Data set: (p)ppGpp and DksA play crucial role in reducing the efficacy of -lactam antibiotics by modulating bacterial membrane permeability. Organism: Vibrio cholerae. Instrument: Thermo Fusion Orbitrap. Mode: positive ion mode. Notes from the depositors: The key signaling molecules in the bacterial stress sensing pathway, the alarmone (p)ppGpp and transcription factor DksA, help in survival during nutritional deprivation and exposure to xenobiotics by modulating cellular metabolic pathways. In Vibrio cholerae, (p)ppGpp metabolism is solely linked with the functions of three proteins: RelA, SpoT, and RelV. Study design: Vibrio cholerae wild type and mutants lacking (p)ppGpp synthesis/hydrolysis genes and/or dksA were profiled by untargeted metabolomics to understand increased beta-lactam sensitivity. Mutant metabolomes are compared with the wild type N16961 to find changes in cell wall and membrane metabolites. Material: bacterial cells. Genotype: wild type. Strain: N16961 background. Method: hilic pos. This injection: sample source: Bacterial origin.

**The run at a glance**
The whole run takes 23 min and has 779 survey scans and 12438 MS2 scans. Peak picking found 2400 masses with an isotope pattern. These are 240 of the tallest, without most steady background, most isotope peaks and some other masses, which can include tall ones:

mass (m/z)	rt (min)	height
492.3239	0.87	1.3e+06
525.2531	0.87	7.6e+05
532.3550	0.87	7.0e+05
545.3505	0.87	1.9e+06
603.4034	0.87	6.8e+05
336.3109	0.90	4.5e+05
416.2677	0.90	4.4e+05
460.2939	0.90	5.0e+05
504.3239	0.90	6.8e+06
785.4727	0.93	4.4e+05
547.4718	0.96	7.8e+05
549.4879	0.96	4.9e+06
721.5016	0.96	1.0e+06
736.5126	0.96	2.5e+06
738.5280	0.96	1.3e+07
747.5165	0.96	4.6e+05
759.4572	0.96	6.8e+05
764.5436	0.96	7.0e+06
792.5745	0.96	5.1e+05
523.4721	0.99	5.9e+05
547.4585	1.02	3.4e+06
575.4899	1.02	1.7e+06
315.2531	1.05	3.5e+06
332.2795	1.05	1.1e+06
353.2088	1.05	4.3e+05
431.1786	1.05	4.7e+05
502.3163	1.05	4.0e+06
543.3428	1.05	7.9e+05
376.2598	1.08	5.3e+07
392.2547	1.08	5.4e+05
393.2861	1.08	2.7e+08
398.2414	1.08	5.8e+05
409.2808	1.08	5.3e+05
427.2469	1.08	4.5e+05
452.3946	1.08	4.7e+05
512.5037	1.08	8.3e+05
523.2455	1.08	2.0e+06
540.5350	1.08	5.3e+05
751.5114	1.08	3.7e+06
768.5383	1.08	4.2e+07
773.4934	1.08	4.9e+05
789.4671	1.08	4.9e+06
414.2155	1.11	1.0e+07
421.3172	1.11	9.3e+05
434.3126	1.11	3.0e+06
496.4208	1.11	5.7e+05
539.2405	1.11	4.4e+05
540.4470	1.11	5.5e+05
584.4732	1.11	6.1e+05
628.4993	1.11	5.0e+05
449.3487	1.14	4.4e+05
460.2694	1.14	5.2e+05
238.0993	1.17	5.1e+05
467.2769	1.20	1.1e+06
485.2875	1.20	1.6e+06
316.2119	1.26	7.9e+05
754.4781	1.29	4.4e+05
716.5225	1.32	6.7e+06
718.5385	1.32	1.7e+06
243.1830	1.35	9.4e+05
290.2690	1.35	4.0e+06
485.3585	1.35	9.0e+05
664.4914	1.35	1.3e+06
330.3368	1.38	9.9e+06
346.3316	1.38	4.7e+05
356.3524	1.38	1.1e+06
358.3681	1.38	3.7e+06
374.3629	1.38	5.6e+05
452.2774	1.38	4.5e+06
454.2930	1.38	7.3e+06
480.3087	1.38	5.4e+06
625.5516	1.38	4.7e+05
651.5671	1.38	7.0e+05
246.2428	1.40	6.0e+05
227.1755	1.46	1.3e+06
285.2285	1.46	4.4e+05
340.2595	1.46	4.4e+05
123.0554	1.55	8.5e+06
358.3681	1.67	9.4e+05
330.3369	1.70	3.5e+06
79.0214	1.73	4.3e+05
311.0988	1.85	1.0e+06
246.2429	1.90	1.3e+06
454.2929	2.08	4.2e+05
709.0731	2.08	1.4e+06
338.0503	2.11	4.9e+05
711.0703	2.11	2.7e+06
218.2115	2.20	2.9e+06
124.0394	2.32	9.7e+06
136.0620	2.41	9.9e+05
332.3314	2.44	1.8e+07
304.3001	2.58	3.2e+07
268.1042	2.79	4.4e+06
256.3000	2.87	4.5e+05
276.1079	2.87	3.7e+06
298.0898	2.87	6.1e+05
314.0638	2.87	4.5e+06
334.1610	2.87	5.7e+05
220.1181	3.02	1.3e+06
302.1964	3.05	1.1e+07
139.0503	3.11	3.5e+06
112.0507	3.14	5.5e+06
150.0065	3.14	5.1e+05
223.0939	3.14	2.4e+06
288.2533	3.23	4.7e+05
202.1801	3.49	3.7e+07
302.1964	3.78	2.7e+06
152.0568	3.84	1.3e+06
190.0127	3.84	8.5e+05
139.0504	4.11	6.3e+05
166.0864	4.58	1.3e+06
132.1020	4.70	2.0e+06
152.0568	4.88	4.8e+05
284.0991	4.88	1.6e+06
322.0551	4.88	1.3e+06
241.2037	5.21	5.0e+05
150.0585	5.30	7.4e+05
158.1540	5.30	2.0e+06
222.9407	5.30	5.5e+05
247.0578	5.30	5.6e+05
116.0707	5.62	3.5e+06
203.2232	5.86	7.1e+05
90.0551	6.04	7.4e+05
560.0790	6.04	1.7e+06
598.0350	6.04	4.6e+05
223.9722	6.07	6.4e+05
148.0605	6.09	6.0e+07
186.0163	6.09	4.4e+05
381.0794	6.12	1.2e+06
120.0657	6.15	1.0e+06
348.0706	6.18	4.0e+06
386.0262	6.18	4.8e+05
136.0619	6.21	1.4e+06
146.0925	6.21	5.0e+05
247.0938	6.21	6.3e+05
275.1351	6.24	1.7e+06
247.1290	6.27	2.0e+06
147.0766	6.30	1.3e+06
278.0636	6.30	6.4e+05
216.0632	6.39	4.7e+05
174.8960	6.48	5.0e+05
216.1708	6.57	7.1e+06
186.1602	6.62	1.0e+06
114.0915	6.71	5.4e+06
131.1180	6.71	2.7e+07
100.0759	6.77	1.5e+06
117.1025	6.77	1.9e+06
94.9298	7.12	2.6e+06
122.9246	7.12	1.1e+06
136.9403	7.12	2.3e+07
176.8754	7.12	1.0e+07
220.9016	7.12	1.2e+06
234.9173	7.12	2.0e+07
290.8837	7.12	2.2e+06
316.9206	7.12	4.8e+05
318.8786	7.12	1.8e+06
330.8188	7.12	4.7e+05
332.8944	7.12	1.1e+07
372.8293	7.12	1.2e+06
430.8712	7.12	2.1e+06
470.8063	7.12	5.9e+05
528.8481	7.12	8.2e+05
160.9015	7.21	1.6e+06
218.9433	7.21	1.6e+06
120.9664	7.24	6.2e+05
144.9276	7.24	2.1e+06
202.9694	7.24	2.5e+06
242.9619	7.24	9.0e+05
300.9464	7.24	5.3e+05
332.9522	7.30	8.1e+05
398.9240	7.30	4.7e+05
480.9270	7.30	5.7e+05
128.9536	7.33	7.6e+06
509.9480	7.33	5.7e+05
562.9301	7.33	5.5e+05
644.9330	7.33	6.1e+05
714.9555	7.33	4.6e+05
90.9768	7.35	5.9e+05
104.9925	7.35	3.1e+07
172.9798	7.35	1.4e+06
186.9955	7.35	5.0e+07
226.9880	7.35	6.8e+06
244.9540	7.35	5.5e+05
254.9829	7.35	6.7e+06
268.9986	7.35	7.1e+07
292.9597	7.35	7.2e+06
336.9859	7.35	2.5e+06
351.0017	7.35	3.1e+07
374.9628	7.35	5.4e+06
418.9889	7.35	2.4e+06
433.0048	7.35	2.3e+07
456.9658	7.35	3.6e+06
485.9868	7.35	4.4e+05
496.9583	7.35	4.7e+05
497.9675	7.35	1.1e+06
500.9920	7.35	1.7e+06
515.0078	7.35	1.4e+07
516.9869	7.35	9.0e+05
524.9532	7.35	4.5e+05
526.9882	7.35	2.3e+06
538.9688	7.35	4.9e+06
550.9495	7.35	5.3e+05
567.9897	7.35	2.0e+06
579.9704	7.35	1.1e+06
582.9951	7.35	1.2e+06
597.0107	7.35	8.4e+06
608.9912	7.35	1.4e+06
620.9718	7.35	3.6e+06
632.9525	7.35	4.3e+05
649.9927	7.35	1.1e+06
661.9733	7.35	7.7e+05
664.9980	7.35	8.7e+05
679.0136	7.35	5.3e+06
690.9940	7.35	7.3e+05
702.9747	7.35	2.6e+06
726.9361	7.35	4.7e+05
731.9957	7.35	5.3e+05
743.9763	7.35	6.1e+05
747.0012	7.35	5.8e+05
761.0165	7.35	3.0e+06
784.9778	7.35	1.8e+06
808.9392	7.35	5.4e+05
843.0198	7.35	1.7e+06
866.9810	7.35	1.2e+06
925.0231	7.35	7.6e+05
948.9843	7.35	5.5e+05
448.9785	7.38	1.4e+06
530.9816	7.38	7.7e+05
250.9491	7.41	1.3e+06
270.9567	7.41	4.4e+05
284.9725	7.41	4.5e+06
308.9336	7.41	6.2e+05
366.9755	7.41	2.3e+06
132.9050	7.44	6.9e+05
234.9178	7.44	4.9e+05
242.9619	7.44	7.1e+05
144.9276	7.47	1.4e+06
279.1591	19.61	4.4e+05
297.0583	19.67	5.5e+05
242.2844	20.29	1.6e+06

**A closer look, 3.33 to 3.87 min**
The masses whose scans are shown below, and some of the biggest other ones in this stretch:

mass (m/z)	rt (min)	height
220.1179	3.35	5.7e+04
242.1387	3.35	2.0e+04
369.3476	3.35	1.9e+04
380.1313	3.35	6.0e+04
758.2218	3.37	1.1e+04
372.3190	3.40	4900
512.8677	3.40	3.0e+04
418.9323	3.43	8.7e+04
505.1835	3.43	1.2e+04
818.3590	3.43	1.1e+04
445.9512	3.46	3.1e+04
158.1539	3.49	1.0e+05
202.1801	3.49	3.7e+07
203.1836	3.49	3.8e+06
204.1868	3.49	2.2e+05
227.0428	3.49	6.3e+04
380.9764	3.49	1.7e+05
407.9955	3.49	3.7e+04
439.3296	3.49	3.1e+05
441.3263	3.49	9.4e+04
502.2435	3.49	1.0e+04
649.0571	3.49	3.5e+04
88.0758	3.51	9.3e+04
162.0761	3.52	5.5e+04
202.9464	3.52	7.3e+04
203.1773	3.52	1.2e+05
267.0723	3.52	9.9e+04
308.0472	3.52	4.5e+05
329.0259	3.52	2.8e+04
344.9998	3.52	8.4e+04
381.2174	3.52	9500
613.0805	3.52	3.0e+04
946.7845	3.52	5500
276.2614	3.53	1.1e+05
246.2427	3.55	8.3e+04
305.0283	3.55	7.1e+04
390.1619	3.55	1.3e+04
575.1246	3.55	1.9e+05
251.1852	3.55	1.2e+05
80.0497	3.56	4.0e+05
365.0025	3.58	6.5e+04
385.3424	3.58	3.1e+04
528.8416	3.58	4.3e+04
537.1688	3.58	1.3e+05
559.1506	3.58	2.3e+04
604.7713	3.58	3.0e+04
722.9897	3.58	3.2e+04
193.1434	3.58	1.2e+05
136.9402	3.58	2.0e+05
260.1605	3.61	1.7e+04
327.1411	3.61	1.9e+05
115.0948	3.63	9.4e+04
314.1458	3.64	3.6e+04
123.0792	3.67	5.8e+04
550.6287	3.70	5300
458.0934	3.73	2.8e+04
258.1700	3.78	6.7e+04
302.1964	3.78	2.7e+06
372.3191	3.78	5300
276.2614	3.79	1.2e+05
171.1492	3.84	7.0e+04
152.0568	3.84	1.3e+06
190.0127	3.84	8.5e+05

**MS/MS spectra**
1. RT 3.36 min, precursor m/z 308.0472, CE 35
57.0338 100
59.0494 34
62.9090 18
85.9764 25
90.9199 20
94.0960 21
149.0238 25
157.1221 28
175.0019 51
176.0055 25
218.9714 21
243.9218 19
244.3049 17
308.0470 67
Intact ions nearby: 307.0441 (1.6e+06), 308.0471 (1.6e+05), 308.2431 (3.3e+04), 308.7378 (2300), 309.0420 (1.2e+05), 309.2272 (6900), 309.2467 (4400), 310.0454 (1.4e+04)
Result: By mass alone: 59.0494 C3H7O+, 57.0338 C3H5O+.

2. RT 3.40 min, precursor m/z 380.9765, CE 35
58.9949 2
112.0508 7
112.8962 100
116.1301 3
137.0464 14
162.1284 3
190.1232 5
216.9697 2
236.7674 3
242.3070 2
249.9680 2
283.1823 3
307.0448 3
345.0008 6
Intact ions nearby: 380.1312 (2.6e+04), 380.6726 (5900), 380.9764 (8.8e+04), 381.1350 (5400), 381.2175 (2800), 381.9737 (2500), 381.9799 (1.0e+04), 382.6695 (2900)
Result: By mass alone: 137.0464 C5H5N4O+, 112.0508 C4H6N3O+.

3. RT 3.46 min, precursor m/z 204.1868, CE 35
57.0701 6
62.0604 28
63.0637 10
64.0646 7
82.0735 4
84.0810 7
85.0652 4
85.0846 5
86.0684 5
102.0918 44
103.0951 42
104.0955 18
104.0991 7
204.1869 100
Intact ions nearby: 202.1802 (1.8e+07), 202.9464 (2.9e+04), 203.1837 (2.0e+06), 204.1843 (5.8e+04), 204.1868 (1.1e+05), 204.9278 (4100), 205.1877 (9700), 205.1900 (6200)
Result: Composition C11H24NO2+; not identified further. The selected precursor is its M+2 isotope peak.

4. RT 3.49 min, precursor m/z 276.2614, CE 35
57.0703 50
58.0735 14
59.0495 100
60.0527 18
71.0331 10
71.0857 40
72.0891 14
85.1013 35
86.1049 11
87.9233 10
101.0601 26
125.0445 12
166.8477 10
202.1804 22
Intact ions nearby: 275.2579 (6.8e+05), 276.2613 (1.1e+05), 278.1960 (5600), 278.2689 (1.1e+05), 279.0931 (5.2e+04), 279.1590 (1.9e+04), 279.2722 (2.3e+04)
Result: Ion C16H35O3+, likely [M+H]+ of C16H34O3; structure open. The selected precursor is its M+1 isotope peak.

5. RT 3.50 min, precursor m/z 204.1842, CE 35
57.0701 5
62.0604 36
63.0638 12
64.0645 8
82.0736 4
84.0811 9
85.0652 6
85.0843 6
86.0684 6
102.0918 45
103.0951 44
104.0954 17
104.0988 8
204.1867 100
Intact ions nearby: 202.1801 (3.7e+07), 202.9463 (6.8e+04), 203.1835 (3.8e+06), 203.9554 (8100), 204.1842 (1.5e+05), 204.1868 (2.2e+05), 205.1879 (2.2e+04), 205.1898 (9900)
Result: No confident match or formula.

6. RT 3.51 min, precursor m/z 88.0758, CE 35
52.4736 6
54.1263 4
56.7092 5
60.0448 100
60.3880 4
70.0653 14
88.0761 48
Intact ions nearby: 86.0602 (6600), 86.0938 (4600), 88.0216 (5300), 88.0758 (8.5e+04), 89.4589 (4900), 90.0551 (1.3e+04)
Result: Ion C4H10NO+, likely [M+H]+ of C4H9NO; structure open.
Fragment ions:
- 88.0761 C4H10NO+ (precursor)
- 70.0653 C4H8N+ (H2O lost)
- 60.0448 C2H6NO+ (C2H4 lost)
Structure candidates for C4H9NO [M+H]+, most likely first:
- N-ethylacetamide, CCNC(C)=O, p=0.27
- Butyramide, CCCC(N)=O, p=0.08
- other, p=0.65

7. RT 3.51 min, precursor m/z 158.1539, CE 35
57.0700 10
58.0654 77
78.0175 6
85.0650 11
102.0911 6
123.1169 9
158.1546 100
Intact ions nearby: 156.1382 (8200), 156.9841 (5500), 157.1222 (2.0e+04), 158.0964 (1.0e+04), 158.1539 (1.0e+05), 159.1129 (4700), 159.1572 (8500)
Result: Likely 2,2,6,6-Tetramethyl-4-piperidinol, CC1(C)CC(O)CC(C)(C)N1 (C9H19NO, [M+H]+).
Fragment ions:
- 158.1546 C9H20NO+ (precursor)
- 123.1169 C9H15+ (H2O + NH3 lost)
- 102.0911 C5H12NO+ (C4H8 lost)
- 85.0650 C5H9O+ (C4H11N lost)
- 58.0654 C3H8N+
- 57.0700 C4H9+
Structure candidates for C9H19NO [M+H]+, most likely first:
- 2,2,6,6-Tetramethyl-4-piperidinol, CC1(C)CC(O)CC(C)(C)N1, p=0.76
- other, p=0.24

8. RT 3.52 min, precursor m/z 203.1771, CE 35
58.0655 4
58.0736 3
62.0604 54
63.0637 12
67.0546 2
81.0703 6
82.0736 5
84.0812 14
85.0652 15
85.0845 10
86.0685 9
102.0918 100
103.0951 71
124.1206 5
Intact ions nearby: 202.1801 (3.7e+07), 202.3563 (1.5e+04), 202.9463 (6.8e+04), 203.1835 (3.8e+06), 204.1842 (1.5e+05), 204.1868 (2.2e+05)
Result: The ion at 102.0918 would be the monomer if this is a proton-bound dimer. By mass alone: 102.0918 C5H12NO+, 85.0652 C5H9O+, 84.0812 C5H10N+, 81.0703 C6H9+, 62.0604 C2H8NO+. The spectrum may be mixed.

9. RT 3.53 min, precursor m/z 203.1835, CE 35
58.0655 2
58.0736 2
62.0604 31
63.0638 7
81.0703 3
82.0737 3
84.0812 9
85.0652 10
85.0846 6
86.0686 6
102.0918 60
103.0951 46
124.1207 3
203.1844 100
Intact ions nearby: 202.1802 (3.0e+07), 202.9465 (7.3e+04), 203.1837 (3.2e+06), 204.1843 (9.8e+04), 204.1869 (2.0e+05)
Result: Composition C11H24NO2+; not identified further. Class: Piperidines. The selected precursor is its M+1 isotope peak.

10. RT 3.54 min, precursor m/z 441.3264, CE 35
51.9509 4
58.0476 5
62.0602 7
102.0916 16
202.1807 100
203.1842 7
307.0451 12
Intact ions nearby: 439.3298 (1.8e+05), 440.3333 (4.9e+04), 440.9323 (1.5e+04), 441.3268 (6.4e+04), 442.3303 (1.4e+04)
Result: Formula candidates: C23H45N4O2S+, score 0.60. If right, neutral C23H44N4O2S, [M+H]+. Assuming C23H45N4O2S+: assigned product ions: 202.1807 C11H24NO2+, 102.0916 C5H12NO+, 62.0602 C2H8NO+.

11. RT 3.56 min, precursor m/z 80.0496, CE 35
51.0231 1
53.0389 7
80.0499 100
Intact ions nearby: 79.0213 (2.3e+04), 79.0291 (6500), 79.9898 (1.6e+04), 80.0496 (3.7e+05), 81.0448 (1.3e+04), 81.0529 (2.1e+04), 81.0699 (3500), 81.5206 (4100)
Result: Composition C5H6N+; not identified further. May be an in-source fragment.
Fragment ions:
- 80.0499 C5H6N+ (precursor)
- 53.0389 C4H5+ (HCN lost)
- 51.0231 C4H3+ (CH3N lost)

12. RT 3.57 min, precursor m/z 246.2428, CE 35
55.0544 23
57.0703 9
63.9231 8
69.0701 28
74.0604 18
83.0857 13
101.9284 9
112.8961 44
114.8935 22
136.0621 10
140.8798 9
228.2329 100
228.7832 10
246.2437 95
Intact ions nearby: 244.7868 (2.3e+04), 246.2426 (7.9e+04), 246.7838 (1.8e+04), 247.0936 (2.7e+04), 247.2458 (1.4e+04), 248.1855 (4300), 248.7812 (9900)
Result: Ion C14H32NO2+, likely [M+H]+ of C14H31NO2; structure open.
Fragment ions:
- 246.2437 C14H32NO2+ (precursor)
- 228.2329 C14H30NO+ (H2O lost)
- 83.0857 C6H11+
- 74.0604 C3H8NO+
- 69.0701 C5H9+
- 57.0703 C4H9+
- 55.0544 C4H7+
Structure candidates for C14H31NO2 [M+H]+, most likely first:
- 12-(2-hydroxyethylamino)dodecan-1-ol, OCCCCCCCCCCCCNCCO, p=0.16
- 1-(2-hydroxyethylamino)dodecan-2-ol, CCCCCCCCCCC(O)CNCCO, p=0.12
- other, p=0.72

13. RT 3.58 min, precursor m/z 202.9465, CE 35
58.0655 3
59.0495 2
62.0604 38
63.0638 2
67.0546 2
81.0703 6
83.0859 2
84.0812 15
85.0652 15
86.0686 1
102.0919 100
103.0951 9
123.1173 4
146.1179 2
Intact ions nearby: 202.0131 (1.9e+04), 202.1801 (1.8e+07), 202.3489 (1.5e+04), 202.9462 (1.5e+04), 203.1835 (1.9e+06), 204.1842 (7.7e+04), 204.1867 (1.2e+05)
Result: Unassigned. The spectrum may be mixed.

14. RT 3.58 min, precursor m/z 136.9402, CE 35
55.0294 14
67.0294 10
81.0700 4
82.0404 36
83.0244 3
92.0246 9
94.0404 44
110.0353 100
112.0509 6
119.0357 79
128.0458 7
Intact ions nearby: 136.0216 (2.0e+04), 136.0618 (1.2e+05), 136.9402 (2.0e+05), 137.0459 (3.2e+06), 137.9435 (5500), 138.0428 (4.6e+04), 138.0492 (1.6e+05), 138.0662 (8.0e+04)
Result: No annotation. The spectrum may be mixed.

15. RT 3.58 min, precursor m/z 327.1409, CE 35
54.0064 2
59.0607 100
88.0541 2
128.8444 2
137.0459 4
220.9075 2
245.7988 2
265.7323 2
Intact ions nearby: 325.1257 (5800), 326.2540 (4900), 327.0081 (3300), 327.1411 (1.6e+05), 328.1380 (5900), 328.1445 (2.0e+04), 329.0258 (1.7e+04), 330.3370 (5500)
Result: Formula candidates: C12H19N6O5+, score 0.21. By mass alone: 59.0607 C2H7N2+.

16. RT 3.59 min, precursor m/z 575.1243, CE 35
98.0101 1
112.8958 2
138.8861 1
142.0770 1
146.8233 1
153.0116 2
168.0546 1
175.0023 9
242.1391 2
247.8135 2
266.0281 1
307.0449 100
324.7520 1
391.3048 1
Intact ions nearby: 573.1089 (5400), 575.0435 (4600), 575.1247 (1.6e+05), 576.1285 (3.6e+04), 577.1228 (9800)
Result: Tentative composition C20H24KN8O10+. Another ion of the same compound would help confirm this.
Fragment ions:
- 175.0023 C5H4KN4O+

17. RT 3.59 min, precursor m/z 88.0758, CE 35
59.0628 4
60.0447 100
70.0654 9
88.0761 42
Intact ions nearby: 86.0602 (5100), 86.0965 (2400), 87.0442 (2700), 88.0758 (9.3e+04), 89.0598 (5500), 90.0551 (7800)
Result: Ion C4H10NO+, likely [M+H]+ of C4H9NO; structure open.
Fragment ions:
- 88.0761 C4H10NO+ (precursor)
- 70.0654 C4H8N+ (H2O lost)
- 60.0447 C2H6NO+ (C2H4 lost)

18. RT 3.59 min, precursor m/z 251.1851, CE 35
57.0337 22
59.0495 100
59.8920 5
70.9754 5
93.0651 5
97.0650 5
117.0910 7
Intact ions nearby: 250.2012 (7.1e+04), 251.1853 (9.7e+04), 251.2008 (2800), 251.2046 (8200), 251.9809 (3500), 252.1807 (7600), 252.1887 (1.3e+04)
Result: [M+H]+ of C12H26O5; a weak lead is Tetrapropylene glycol, CC(O)COC(C)COC(C)COC(C)CO or something close to it. Class: Organooxygen compounds.
Fragment ions:
- 117.0910 C6H13O2+
- 97.0650 C6H9O+
- 59.0495 C3H7O+
- 57.0337 C3H5O+
Structure candidates for C12H26O5 [M+H]+, most likely first:
- Tetrapropylene glycol, CC(O)COC(C)COC(C)COC(C)CO, p=0.38
- CC(O)COCC(C)OC(C)COCC(C)O, p=0.07
- 1-[2-[2-(2-hydroxypropoxy)propoxy]propoxy]propan-2-ol, CC(O)COCC(C)OCC(C)OCC(C)O, p=0.06
- 3-[3-[3-(3-hydroxypropoxy)propoxy]propoxy]propan-1-ol, OCCCOCCCOCCCOCCCO, p=0.04
- other, p=0.45

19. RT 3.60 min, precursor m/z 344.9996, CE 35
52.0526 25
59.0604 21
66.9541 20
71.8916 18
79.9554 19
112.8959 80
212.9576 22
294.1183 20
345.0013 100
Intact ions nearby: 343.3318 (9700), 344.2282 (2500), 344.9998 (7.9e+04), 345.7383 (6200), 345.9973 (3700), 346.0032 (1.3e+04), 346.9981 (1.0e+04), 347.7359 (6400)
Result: Likely inorganic or metal-containing ion.

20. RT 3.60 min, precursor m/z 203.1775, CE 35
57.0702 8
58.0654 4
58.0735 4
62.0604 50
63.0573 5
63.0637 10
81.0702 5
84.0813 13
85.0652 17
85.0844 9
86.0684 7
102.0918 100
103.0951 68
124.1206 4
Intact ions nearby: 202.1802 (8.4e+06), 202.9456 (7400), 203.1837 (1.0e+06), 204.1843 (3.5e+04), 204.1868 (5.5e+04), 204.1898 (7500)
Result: The ion at 102.0918 would be the monomer if this is a proton-bound dimer. By mass alone: 102.0918 C5H12NO+, 85.0652 C5H9O+, 84.0813 C5H10N+, 62.0604 C2H8NO+, 57.0702 C4H9+. The spectrum may be mixed.

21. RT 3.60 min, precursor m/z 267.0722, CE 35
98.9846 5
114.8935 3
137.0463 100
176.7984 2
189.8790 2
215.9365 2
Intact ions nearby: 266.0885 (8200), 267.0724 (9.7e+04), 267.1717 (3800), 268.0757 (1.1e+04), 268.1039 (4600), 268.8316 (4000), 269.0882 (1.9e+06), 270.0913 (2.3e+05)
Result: Ion C10H11N4O5+, likely [M+H]+ of C10H10N4O5; structure open.
Fragment ions:
- 137.0463 C5H5N4O+
Structure candidates for C10H10N4O5 [M+H]+, most likely first:
- O=CC(CO)OC(C=O)n1cnc2c(=O)[nH]cnc21, p=0.15
- 5'-dehydroinosine, O=CC1OC(n2cnc3c(O)ncnc32)C(O)C1O, p=0.03
- other, p=0.82

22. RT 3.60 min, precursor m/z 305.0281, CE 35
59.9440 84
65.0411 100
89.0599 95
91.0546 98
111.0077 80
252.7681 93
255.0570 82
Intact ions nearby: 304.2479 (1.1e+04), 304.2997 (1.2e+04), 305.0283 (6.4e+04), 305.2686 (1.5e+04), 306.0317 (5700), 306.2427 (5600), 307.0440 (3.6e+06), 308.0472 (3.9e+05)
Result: Elutes with scan 21, and together they fit one molecule, C10H10N4O5, as [M+H]+ there and [M+K]+ here. So this ion is probably C10H10KN4O5+.

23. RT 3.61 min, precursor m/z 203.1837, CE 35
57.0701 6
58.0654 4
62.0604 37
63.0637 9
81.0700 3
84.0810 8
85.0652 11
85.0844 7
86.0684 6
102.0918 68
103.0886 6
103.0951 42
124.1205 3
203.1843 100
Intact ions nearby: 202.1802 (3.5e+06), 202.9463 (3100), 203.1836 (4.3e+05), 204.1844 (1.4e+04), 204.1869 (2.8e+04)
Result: Composition C11H24NO2+; not identified further. Class: Piperidines. The selected precursor is its M+1 isotope peak.

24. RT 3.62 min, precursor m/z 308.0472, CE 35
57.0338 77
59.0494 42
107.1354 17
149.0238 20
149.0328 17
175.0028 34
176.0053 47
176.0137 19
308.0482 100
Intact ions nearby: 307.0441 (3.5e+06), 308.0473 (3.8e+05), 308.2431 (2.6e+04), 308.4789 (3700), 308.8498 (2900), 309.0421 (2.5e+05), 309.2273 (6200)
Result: Likely Inosine, O=c1nc[nH]c2c1ncn2C1OC(CO)C(O)C1O or a close isomer (C10H12N4O5, [M+K]+). The selected precursor is its M+1 isotope peak.

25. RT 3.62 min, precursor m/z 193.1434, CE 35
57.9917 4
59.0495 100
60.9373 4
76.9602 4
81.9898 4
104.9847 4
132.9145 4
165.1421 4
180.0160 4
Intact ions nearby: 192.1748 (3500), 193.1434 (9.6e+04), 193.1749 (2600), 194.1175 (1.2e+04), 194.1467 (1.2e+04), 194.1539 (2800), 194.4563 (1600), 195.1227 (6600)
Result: Tentative composition C9H21O4+.
Fragment ions:
- 59.0495 C3H7O+

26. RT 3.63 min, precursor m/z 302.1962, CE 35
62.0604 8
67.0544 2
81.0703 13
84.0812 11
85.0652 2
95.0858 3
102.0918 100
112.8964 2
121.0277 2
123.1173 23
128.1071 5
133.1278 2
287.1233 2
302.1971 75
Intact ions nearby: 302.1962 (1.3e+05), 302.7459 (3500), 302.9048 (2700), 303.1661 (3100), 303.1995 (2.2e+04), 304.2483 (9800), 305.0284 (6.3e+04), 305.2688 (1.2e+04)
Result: [M+H]+ of C15H27NO5; best candidate, uncertain: CC1(C)CC(OC(=O)CCC(=O)O)CC(C)(C)N1CCO.
Fragment ions:
- 302.1971 C15H28NO5+ (precursor)
- 128.1071 C7H14NO+
- 123.1173 C9H15+
- 102.0918 C5H12NO+
- 84.0812 C5H10N+
- 81.0703 C6H9+
- 62.0604 C2H8NO+
Structure candidates for C15H27NO5 [M+H]+, most likely first:
- CC1(C)CC(OC(=O)CCC(=O)O)CC(C)(C)N1CCO, p=0.64
- CC1(C)CC(O)CC(C)(C)N1CCOC(=O)CCC(=O)O, p=0.05
- CCON1C(C)(C)CC(OC(=O)CCC(=O)O)CC1(C)C, p=0.04
- CC(O)N1C(C)(C)CC(OC(=O)CCC(=O)O)CC1(C)C, p=0.03
- other, p=0.24

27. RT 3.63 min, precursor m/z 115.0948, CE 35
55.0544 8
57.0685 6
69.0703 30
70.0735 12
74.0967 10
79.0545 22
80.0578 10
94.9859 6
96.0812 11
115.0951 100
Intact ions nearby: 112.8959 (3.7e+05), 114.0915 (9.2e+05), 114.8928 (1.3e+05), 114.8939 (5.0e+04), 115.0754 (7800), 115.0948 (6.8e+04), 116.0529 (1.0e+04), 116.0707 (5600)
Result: [M+H]+ of C6H11NO; best candidate, uncertain: Caprolactam, OC1=NCCCCC1. The selected precursor is its M+1 isotope peak. The spectrum may be mixed.

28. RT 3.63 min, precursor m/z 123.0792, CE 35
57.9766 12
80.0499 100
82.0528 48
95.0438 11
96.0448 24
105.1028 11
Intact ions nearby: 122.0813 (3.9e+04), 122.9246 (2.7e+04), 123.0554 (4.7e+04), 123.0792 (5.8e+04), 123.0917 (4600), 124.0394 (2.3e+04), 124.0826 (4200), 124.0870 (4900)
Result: By mass alone: 80.0499 C5H6N+. The spectrum may be mixed.

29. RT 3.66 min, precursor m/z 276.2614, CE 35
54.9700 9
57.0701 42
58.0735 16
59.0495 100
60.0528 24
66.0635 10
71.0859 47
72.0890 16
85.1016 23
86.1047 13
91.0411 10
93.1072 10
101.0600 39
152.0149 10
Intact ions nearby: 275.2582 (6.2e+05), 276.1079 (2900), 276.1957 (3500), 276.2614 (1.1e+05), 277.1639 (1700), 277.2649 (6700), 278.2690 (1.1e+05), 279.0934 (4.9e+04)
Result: Ion C16H35O3+, likely [M+H]+ of C16H34O3; structure open. The selected precursor is its M+1 isotope peak.

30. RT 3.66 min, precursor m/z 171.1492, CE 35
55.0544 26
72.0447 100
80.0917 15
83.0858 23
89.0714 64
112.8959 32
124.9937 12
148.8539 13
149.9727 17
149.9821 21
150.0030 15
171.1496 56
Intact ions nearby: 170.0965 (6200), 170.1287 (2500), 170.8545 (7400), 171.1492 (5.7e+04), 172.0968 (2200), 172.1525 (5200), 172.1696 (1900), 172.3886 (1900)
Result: [M+H]+ of C9H18N2O; best candidate, uncertain: 3-Cyclohexyl-1,1-dimethylurea, CN(C)C(=O)NC1CCCCC1.
Fragment ions:
- 171.1496 C9H19N2O+ (precursor)
- 89.0714 C3H9N2O+ (C6H10 lost)
- 83.0858 C6H11+ (C3H8N2O lost)
- 72.0447 C3H6NO+ (C6H13N lost)
- 55.0544 C4H7+
Structure candidates for C9H18N2O [M+H]+, most likely first:
- 3-Cyclohexyl-1,1-dimethylurea, CN(C)C(=O)NC1CCCCC1, p=0.58
- N,N,4,4,6-pentamethyl-5,6-dihydro-1,3-oxazin-2-amine, CC1CC(C)(C)N=C(N(C)C)O1, p=0.05
- other, p=0.37

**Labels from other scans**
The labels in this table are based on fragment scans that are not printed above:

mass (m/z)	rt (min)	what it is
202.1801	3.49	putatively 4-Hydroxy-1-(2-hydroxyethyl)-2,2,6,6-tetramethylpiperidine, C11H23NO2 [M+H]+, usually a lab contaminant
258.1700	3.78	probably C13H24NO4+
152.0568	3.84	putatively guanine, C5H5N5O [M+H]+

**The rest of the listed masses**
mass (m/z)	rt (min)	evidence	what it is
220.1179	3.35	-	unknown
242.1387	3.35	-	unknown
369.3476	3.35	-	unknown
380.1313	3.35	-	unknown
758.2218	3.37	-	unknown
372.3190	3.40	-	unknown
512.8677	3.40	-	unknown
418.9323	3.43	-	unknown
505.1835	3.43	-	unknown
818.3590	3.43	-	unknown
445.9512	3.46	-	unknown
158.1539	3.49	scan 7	likely 2,2,6,6-Tetramethyl-4-piperidinol, C9H19NO [M+H]+, usually a lab contaminant
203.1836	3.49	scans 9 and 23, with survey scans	probably an isotope peak of 202.1801
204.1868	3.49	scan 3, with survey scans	probably an isotope peak of 202.1801
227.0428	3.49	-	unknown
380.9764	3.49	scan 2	unknown
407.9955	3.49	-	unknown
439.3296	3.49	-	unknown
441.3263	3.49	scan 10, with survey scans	probably an isotope peak of 439.3296
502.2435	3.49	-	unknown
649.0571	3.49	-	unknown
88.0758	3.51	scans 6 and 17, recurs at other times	probably C4H9NO [M+H]+ (perhaps background, or a peak's tail)
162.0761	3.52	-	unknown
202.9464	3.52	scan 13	unknown
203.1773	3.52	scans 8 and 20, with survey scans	probably an isotope peak of 202.1801
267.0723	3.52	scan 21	probably C10H10N4O5 [M+H]+
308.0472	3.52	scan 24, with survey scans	probably an isotope peak of 307.0441
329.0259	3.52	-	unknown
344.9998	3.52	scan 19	probably an inorganic or metal-containing ion
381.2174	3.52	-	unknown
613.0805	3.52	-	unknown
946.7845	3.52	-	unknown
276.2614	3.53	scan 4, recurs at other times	perhaps an isotope peak of C16H35O3+ (perhaps background, or a peak's tail)
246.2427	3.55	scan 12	probably C14H31NO2 [M+H]+
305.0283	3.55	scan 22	tentatively C10H10KN4O5+
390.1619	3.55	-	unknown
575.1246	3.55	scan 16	tentatively C20H24KN8O10+, which with 537.1688 and 559.1506 fits [M+K]+ of C20H24N8O10
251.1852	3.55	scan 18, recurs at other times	tentatively Tetrapropylene glycol or an isomer, C12H26O5 [M+H]+, usually a lab contaminant (perhaps background, or a peak's tail)
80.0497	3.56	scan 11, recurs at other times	C5H6N+ (perhaps background, or a peak's tail)
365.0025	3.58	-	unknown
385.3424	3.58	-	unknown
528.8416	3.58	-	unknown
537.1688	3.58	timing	probably [M+H]+ of the molecule that gives 575.1246 (tentatively C20H24N8O10)
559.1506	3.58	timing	probably [M+Na]+ of the molecule that gives 575.1246 (tentatively C20H24N8O10)
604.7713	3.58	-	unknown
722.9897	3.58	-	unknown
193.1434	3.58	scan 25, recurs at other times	tentatively C9H21O4+ (perhaps background, or a peak's tail)
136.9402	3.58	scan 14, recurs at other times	unknown (perhaps background, or a peak's tail)
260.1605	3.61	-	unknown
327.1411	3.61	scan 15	unknown
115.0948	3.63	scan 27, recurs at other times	perhaps an isotope peak of C6H12NO+ (perhaps background, or a peak's tail)
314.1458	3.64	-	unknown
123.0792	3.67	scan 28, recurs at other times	unknown (perhaps background, or a peak's tail)
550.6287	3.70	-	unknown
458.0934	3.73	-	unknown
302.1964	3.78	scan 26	tentatively CC1(C)CC(OC(=O)CCC(=O)O)CC(C)(C)N1CCO, C15H27NO5 [M+H]+, usually a lab contaminant
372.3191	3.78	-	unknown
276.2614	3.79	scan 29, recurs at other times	perhaps an isotope peak of C16H35O3+ (perhaps background, or a peak's tail)
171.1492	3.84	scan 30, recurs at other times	tentatively 3-Cyclohexyl-1,1-dimethylurea, C9H18N2O [M+H]+ (perhaps background, or a peak's tail)
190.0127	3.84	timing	probably [M+K]+ of the molecule that gives 152.0568 (putatively guanine)

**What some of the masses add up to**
- At 3.55 min, 3 masses probably come from one molecule, C20H24N8O10: 575.1246 [M+K]+, 537.1688 [M+H]+ and 559.1506 [M+Na]+.
- At 3.84 min, 2 masses probably come from one molecule, putatively guanine (C5H5N5O): 152.0568 [M+H]+ and 190.0127 [M+K]+.